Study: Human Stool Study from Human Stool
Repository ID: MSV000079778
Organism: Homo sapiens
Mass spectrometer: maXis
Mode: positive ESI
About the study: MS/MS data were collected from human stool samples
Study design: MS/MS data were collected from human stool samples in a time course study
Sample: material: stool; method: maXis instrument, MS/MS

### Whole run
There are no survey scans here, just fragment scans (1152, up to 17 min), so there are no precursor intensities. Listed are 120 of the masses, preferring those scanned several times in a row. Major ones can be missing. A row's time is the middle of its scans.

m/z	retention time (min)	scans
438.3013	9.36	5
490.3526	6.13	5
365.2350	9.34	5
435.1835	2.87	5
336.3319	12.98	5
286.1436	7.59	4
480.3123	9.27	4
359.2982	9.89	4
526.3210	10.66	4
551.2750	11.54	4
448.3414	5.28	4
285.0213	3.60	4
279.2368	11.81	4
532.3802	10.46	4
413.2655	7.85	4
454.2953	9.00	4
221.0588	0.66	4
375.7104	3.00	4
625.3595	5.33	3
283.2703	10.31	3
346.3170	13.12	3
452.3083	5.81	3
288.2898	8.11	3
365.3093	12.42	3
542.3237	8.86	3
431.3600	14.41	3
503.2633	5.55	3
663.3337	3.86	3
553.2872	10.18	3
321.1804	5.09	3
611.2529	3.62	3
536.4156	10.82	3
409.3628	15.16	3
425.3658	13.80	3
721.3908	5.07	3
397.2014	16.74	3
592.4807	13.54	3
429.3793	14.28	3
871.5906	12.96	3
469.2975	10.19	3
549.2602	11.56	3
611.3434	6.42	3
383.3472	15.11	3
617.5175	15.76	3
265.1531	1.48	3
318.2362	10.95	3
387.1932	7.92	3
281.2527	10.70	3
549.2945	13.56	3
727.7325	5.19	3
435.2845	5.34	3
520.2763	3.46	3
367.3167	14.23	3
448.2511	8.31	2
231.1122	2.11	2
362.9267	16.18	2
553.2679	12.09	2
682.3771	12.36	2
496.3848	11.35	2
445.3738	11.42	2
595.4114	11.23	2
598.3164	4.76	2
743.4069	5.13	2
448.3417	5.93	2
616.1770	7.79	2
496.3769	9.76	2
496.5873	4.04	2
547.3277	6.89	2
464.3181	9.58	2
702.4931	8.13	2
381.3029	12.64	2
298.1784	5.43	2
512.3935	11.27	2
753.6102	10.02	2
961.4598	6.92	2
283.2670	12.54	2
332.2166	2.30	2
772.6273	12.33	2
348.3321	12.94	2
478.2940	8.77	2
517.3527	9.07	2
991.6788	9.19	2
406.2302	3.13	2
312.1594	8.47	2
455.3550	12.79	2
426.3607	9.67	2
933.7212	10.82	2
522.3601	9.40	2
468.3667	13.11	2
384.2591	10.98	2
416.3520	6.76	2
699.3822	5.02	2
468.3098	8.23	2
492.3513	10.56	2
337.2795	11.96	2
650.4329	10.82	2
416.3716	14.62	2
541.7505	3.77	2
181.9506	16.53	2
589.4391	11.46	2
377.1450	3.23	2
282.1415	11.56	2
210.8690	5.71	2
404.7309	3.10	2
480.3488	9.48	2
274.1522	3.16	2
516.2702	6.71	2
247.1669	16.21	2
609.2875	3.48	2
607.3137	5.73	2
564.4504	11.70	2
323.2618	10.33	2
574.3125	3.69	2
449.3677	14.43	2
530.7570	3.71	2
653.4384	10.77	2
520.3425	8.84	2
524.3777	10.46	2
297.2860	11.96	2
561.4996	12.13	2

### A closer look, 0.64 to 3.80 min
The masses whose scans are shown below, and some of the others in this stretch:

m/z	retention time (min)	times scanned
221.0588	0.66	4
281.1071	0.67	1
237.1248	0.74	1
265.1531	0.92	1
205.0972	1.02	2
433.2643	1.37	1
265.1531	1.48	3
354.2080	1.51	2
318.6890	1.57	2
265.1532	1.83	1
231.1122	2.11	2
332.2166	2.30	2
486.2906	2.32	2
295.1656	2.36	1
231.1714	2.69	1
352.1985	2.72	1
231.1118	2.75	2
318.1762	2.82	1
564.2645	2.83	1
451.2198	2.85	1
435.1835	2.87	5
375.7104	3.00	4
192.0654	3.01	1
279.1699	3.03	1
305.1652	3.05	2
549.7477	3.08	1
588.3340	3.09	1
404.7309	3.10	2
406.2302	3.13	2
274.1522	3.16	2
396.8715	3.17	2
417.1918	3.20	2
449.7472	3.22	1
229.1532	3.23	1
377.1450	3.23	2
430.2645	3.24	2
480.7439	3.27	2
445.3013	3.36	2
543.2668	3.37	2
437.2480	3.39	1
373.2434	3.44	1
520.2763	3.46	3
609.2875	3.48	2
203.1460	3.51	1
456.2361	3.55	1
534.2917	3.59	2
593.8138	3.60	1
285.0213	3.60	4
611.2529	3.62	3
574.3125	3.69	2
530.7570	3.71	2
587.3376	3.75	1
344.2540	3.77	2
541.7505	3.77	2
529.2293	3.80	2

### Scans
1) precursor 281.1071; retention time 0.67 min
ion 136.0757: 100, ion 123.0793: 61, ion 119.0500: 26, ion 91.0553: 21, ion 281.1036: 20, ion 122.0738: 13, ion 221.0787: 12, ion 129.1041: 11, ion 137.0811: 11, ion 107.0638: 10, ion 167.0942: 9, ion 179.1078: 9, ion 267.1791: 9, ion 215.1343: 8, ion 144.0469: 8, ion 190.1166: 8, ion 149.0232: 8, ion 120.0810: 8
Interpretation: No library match. Ranked ion formulas (unconfirmed): C12H17N4O2S+ 0.18.

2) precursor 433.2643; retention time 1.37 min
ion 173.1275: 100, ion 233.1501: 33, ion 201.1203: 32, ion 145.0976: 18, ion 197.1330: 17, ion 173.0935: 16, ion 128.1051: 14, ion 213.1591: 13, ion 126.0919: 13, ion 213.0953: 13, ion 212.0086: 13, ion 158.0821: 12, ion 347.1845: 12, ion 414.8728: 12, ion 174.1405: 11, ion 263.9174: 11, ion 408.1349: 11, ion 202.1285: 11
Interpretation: Likely formula C19H36N4O7 ([M+H]+, ion C19H37N4O7+). This scan alone may not settle the call. Confidence 0.83.
Assigned peaks:
347.1845: C15H27N2O7+ (C4H10N2 lost)
233.1501: C10H21N2O4+
213.1591: C11H21N2O2+
197.1330: C15H17+
173.1275: C8H17N2O2+
173.0935: C7H13N2O3+
158.0821: C7H12NO3+
145.0976: C6H13N2O2+
126.0919: C7H12NO+

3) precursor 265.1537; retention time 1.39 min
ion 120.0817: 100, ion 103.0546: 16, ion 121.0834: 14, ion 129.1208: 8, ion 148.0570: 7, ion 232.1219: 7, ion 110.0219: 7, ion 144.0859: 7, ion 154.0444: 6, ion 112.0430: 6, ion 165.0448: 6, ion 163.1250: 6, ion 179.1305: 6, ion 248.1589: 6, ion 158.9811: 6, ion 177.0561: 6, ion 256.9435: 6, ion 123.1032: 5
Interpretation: Best ion formula, uncertain: C14H21N2O3+. Confidence 0.63. Likely class: Carboxylic acids and derivatives.
Structure candidates for C14H20N2O3 [M+H]+, most likely first:
0.10 2-(butylcarbamoylamino)-3-phenylpropanoic acid, CCCCNC(=O)NC(Cc1ccccc1)C(=O)O
0.90 something else
Assigned peaks:
177.0561: C10H9O3+ (C4H12N2 lost)
163.1250: C10H15N2+ (C4H6O3 lost)
120.0817: C8H10N+ (C6H11NO3 lost)
103.0546: C8H7+ (C6H14N2O3 lost)

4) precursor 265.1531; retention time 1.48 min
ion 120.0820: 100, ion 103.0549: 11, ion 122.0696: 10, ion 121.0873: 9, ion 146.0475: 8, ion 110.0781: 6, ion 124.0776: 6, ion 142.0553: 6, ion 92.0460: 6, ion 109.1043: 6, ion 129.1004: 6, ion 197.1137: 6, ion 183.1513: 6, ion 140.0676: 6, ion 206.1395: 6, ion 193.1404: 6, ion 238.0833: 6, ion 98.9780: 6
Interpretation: Best ion formula, uncertain: C14H21N2O3+. Confidence 0.68. Likely class: Carboxylic acids and derivatives.
Assigned peaks:
183.1513: C10H19N2O+ (C4H2O2 lost)
124.0776: C7H10NO+ (C7H11NO2 lost)
120.0820: C8H10N+ (C6H11NO3 lost)
103.0549: C8H7+ (C6H14N2O3 lost)

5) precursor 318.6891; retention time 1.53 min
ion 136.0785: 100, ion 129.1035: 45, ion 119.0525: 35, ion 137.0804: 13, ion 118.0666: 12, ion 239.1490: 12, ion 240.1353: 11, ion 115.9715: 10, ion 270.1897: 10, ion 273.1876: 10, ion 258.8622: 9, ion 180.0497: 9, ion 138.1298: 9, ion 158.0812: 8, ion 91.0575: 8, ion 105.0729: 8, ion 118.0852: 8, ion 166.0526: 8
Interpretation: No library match. No confident formula. Fragments with one fitting formula: 118.0852 C5H12NO2+.

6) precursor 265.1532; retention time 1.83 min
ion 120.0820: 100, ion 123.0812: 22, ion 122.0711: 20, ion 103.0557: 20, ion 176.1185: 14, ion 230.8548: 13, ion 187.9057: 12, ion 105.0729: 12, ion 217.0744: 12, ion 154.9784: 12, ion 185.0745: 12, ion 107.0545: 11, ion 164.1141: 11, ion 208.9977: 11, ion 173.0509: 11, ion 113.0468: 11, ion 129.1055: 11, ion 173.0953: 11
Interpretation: Best ion formula, uncertain: C14H21N2O3+. This scan alone may not settle the call.

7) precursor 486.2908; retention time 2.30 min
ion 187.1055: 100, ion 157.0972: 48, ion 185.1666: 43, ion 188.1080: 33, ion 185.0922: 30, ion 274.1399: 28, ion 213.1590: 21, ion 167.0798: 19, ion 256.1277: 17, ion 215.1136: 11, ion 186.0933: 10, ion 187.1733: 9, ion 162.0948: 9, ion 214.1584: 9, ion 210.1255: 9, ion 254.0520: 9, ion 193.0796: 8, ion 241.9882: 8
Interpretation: Best ion formula, uncertain: C22H40N5O7+. This scan alone may not settle the call. Confidence 0.59.
Structure candidates for C22H39N5O7 [M+H]+, most likely first:
0.19 CC(C)CC(NC(=O)C(N)C(C)C)C(=O)NC(CO)C(=O)N1CCCC1C(=O)NC(C)C(=O)O
0.03 CCC(C)C(NC(=O)C(N)C(C)C)C(=O)NC(CO)C(=O)N1CCCC1C(=O)NC(C)C(=O)O (in silico)
0.78 something else
Assigned peaks:
254.0520: C8H8N5O5+
215.1136: C8H15N4O3+
210.1255: C10H16N3O2+
185.1666: C10H21N2O+
185.0922: C8H13N2O3+
157.0972: C7H13N2O2+

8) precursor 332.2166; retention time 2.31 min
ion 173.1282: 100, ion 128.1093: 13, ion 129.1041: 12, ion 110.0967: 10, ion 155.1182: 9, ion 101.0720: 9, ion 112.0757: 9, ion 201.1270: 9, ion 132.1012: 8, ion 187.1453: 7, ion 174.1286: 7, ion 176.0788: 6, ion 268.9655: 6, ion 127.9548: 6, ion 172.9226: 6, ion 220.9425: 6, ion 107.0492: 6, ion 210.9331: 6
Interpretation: Likely formula C15H29N3O5 ([M+H]+, ion C15H30N3O5+). This scan alone may not settle the call. Confidence 0.76.
Assigned peaks:
187.1453: C9H19N2O2+ (C6H11NO3 lost)
173.1282: C8H17N2O2+ (C7H13NO3 lost)
155.1182: C8H15N2O+ (C7H15NO4 lost)
132.1012: C6H14NO2+
129.1041: C6H13N2O+
128.1093: C7H14NO+
112.0757: C6H10NO+
110.0967: C7H12N+
107.0492: C7H7O+
101.0720: C4H9N2O+

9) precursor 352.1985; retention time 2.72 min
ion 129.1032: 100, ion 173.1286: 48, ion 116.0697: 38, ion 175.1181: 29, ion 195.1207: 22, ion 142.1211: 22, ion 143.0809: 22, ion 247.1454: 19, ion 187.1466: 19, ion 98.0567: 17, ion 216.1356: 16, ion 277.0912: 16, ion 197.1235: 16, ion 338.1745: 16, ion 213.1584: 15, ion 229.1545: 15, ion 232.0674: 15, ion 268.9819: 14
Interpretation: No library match. No confident formula. Fragments with one fitting formula: 116.0697 C5H10NO2+.

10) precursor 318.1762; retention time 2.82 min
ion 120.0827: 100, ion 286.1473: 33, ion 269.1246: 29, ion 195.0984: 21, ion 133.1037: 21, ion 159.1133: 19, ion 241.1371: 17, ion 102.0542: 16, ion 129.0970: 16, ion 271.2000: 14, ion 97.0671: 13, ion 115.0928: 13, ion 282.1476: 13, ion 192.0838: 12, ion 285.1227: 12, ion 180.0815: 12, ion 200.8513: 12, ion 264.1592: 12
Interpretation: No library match. No confident formula. Fragments with one fitting formula: 102.0542 C4H8NO2+, 97.0671 C6H9O+.

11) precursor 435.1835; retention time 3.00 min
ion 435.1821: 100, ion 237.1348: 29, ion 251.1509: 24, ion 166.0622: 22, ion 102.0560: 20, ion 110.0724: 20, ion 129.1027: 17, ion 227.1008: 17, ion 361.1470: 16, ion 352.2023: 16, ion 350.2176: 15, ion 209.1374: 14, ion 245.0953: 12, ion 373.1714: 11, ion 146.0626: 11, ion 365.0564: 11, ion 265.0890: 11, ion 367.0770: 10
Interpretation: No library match. No confident formula. Fragments with one fitting formula: 102.0560 C4H8NO2+.

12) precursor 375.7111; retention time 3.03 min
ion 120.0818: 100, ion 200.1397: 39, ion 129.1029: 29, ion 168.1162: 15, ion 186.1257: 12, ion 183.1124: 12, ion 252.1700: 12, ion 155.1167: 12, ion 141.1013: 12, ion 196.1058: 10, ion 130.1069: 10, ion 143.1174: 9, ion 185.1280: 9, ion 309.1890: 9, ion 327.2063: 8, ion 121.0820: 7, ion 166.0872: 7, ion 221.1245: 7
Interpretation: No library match. No confident formula. Fragments with one fitting formula: 120.0818 C8H10N+. Often a marker: 120.0818 (phenylalanine immonium); isomers are possible.

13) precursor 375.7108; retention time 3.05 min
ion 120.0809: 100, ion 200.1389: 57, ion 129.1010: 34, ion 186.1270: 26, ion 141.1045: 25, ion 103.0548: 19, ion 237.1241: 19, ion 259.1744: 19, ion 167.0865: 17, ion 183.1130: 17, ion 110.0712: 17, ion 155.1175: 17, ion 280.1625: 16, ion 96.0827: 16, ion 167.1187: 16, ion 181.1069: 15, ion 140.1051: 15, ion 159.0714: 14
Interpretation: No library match. No confident formula. Fragments with one fitting formula: 141.1045 C7H13N2O+, 96.0827 C6H10N+.

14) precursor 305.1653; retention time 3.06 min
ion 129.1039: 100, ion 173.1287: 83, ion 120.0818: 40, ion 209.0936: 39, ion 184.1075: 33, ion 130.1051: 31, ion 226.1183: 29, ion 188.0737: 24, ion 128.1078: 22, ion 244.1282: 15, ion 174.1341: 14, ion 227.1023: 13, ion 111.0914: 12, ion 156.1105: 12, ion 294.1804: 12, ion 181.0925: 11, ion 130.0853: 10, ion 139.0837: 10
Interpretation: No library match. No confident formula. Fragments with one fitting formula: 120.0818 C8H10N+. Often a marker: 120.0818 (phenylalanine immonium); isomers are possible.

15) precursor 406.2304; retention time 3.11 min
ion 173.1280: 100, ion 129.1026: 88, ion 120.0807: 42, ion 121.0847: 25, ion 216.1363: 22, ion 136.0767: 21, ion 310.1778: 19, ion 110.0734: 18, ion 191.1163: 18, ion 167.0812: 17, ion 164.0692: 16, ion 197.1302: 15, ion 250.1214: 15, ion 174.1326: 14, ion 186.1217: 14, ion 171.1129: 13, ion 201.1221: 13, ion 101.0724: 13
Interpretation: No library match. No confident formula. Fragments with one fitting formula: 121.0847 C5H13O3+, 101.0724 C4H9N2O+.

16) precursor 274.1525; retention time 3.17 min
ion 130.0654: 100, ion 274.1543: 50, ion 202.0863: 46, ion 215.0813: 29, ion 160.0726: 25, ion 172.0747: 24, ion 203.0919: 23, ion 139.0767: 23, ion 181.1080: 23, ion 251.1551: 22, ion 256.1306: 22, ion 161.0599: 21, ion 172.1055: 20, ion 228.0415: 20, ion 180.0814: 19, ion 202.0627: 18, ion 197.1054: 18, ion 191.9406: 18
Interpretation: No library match. No confident formula. Precursor loses C3H9N to 215.0813.

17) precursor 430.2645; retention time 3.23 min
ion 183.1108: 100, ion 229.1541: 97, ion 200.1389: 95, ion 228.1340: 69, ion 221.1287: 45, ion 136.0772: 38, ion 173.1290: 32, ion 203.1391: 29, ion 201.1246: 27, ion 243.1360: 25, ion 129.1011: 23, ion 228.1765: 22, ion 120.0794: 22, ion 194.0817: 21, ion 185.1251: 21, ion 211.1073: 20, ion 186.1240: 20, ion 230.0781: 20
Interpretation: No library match. No confident formula.

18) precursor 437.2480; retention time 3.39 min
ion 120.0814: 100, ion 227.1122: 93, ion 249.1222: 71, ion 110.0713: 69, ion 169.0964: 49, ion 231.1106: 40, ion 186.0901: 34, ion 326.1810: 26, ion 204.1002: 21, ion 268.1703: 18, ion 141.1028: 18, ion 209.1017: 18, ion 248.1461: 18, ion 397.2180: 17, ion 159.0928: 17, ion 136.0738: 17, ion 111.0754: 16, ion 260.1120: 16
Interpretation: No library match. Ranked ion formulas (unconfirmed): C23H37N2O4S+ 0.19.

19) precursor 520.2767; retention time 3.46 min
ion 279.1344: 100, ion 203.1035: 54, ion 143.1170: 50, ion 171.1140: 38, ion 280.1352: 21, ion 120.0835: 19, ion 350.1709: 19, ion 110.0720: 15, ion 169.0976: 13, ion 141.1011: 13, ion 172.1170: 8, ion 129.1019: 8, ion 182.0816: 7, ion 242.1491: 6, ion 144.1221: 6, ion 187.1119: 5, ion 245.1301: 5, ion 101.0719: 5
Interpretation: Likely formula C25H37N5O7 ([M+H]+, ion C25H38N5O7+). Confidence 0.70.
Assigned peaks:
245.1301: C14H17N2O2+
203.1035: C8H15N2O4+
187.1119: C13H15O+
182.0816: C9H12NO3+
171.1140: C8H15N2O2+
169.0976: C8H13N2O2+
129.1019: C6H13N2O+
110.0720: C5H8N3+
101.0719: C4H9N2O+

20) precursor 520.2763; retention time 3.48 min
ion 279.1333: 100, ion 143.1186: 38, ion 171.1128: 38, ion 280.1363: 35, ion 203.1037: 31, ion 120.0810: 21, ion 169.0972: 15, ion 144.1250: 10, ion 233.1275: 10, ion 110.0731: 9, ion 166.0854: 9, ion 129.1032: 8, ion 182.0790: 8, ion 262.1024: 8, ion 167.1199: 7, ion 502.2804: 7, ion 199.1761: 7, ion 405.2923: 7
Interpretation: Best ion formula, uncertain: C25H38N5O7+. Confidence 0.73.
Assigned peaks:
405.2923: C22H37N4O3+ (C3HNO4 lost)
262.1024: C9H16N3O6+
203.1037: C8H15N2O4+
182.0790: C4H12N3O5+
171.1128: C8H15N2O2+
169.0972: C8H13N2O2+
167.1199: C9H15N2O+
144.1250: C5H14N5+
143.1186: C7H15N2O+
129.1032: C6H13N2O+
120.0810: C8H10N+

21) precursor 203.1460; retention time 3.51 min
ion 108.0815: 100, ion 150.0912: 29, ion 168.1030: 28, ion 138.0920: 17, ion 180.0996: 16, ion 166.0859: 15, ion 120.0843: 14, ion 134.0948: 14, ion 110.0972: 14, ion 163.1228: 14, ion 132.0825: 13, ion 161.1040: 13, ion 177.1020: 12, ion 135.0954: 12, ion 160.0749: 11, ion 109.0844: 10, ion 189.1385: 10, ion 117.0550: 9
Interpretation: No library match. No confident formula.

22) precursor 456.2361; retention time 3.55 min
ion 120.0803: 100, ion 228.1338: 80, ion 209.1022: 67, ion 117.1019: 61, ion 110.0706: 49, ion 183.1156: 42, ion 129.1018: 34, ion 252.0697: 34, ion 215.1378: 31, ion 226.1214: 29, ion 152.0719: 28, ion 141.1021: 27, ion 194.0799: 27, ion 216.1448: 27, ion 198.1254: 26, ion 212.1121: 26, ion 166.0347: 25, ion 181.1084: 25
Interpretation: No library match. Ranked ion formulas (unconfirmed): C21H34N3O8+ 0.10. Fragments with one fitting formula: 117.1019 C5H13N2O+.

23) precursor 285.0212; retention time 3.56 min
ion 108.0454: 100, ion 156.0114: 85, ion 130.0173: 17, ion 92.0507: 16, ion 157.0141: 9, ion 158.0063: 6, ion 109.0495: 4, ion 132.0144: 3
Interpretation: Likely Sulfachloropyridazine, Nc1ccc(S(=O)(=O)Nc2ccc(Cl)nn2)cc1 (C10H9ClN4O2S, [M+H]+). Confidence 0.90. Likely class: Benzene and substituted derivatives.
Structure candidates for C10H9ClN4O2S [M+H]+, most likely first:
0.90 Sulfachloropyridazine, Nc1ccc(S(=O)(=O)Nc2ccc(Cl)nn2)cc1
0.04 Sulfaclozine, Nc1ccc(S(=O)(=O)Nc2cncc(Cl)n2)cc1
0.06 something else
Assigned peaks:
156.0114: C6H6NO2S+ (*S(=O)(=O)c1ccc(N)cc1)
130.0173: C4H5ClN3+ (*Nc1ccc(Cl)nn1)
108.0454: C6H6NO+ (C4H4ClN3OS lost)
92.0507: C6H6N+ (*c1ccc(N)cc1)

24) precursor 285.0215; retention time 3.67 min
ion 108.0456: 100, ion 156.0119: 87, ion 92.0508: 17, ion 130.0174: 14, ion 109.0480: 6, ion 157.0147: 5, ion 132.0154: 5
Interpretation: [M+H]+ of C10H9ClN4O2S: Sulfachloropyridazine, Nc1ccc(S(=O)(=O)Nc2ccc(Cl)nn2)cc1. Confidence 0.90. Likely class: Benzene and substituted derivatives.
Structure candidates for C10H9ClN4O2S [M+H]+, most likely first:
0.90 Sulfachloropyridazine, Nc1ccc(S(=O)(=O)Nc2ccc(Cl)nn2)cc1
0.04 Sulfaclozine, Nc1ccc(S(=O)(=O)Nc2cncc(Cl)n2)cc1
0.06 something else
Assigned peaks:
156.0119: C6H6NO2S+ (*S(=O)(=O)c1ccc(N)cc1)
130.0174: C4H5ClN3+ (*Nc1ccc(Cl)nn1)
108.0456: C6H6NO+ (C4H4ClN3OS lost)
92.0508: C6H6N+ (*c1ccc(N)cc1)

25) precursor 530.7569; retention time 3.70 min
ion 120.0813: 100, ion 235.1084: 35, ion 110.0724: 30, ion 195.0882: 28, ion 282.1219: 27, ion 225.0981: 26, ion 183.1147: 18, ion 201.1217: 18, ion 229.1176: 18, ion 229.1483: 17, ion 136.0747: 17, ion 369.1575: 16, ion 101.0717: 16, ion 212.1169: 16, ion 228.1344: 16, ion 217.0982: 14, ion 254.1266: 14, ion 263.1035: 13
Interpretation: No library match. No confident formula. Fragments with one fitting formula: 101.0717 C4H9N2O+.

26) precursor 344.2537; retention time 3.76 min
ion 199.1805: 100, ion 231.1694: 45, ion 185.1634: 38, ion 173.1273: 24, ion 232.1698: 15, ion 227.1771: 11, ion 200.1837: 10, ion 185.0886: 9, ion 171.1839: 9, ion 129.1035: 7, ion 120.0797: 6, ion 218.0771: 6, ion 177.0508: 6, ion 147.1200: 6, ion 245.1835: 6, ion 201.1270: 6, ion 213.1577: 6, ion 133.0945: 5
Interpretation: Likely formula C17H33N3O4 ([M+H]+, ion C17H34N3O4+). Confidence 0.94.
Structure candidates for C17H33N3O4 [M+H]+, most likely first:
0.08 Leu-Leu-Val, CC(C)CC(N)C(=O)NC(CC(C)C)C(=O)NC(C(=O)O)C(C)C
0.03 Ile-Leu-Val, CCC(C)C(N)C(=O)NC(CC(C)C)C(=O)NC(C(=O)O)C(C)C
0.89 something else
Assigned peaks:
231.1694: C11H23N2O3+ (C6H11NO lost)
227.1771: C12H23N2O2+ (C5H11NO2 lost)
201.1270: C14H17O+
199.1805: C11H23N2O+ (C6H11NO3 lost)
173.1273: C8H17N2O2+ (C9H17NO2 lost)
129.1035: C6H13N2O+
120.0797: C8H10N+

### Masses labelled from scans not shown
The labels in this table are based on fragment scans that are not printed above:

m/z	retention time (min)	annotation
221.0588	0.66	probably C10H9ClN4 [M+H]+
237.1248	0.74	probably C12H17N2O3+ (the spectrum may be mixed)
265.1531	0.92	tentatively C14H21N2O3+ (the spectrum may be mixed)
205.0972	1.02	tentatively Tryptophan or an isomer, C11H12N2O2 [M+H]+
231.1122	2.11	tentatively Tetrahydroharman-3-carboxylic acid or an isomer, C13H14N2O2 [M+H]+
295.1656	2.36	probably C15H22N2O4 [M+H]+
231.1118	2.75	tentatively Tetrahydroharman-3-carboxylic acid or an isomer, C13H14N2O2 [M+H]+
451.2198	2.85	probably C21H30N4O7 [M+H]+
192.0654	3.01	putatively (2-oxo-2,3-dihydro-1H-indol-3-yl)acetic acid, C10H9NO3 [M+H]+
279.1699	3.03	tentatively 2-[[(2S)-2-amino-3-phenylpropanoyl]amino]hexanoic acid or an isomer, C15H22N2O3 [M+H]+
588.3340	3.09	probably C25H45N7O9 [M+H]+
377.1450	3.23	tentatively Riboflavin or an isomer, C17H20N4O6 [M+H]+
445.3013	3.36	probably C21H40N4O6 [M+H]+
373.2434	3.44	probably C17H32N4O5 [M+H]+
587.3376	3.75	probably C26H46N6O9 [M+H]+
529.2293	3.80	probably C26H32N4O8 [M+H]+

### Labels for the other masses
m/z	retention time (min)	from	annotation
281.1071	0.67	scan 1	unlabelled
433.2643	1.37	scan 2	probably C19H36N4O7 [M+H]+
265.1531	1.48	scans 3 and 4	tentatively C14H21N2O3+
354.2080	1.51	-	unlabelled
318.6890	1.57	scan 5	unlabelled
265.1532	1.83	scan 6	tentatively C14H21N2O3+
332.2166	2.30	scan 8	probably C15H29N3O5 [M+H]+
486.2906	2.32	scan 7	tentatively C22H40N5O7+
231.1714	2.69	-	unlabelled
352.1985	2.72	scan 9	unlabelled
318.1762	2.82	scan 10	unlabelled
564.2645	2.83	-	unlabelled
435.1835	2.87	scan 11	unlabelled
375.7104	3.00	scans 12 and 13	unlabelled
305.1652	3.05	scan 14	unlabelled
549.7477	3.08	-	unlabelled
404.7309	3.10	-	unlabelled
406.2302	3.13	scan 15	unlabelled
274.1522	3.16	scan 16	unlabelled
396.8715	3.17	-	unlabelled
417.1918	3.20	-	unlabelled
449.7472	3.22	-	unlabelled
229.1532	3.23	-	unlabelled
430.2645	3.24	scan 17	unlabelled
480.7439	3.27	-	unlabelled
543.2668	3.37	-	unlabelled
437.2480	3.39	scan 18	unlabelled
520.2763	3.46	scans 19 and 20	probably C25H37N5O7 [M+H]+
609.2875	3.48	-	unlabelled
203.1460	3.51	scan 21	unlabelled
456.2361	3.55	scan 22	unlabelled
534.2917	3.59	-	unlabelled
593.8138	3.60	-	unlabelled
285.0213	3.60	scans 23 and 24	likely Sulfachloropyridazine, C10H9ClN4O2S [M+H]+, often an added standard
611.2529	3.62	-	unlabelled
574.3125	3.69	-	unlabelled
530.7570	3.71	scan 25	unlabelled
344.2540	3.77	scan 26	probably C17H33N3O4 [M+H]+
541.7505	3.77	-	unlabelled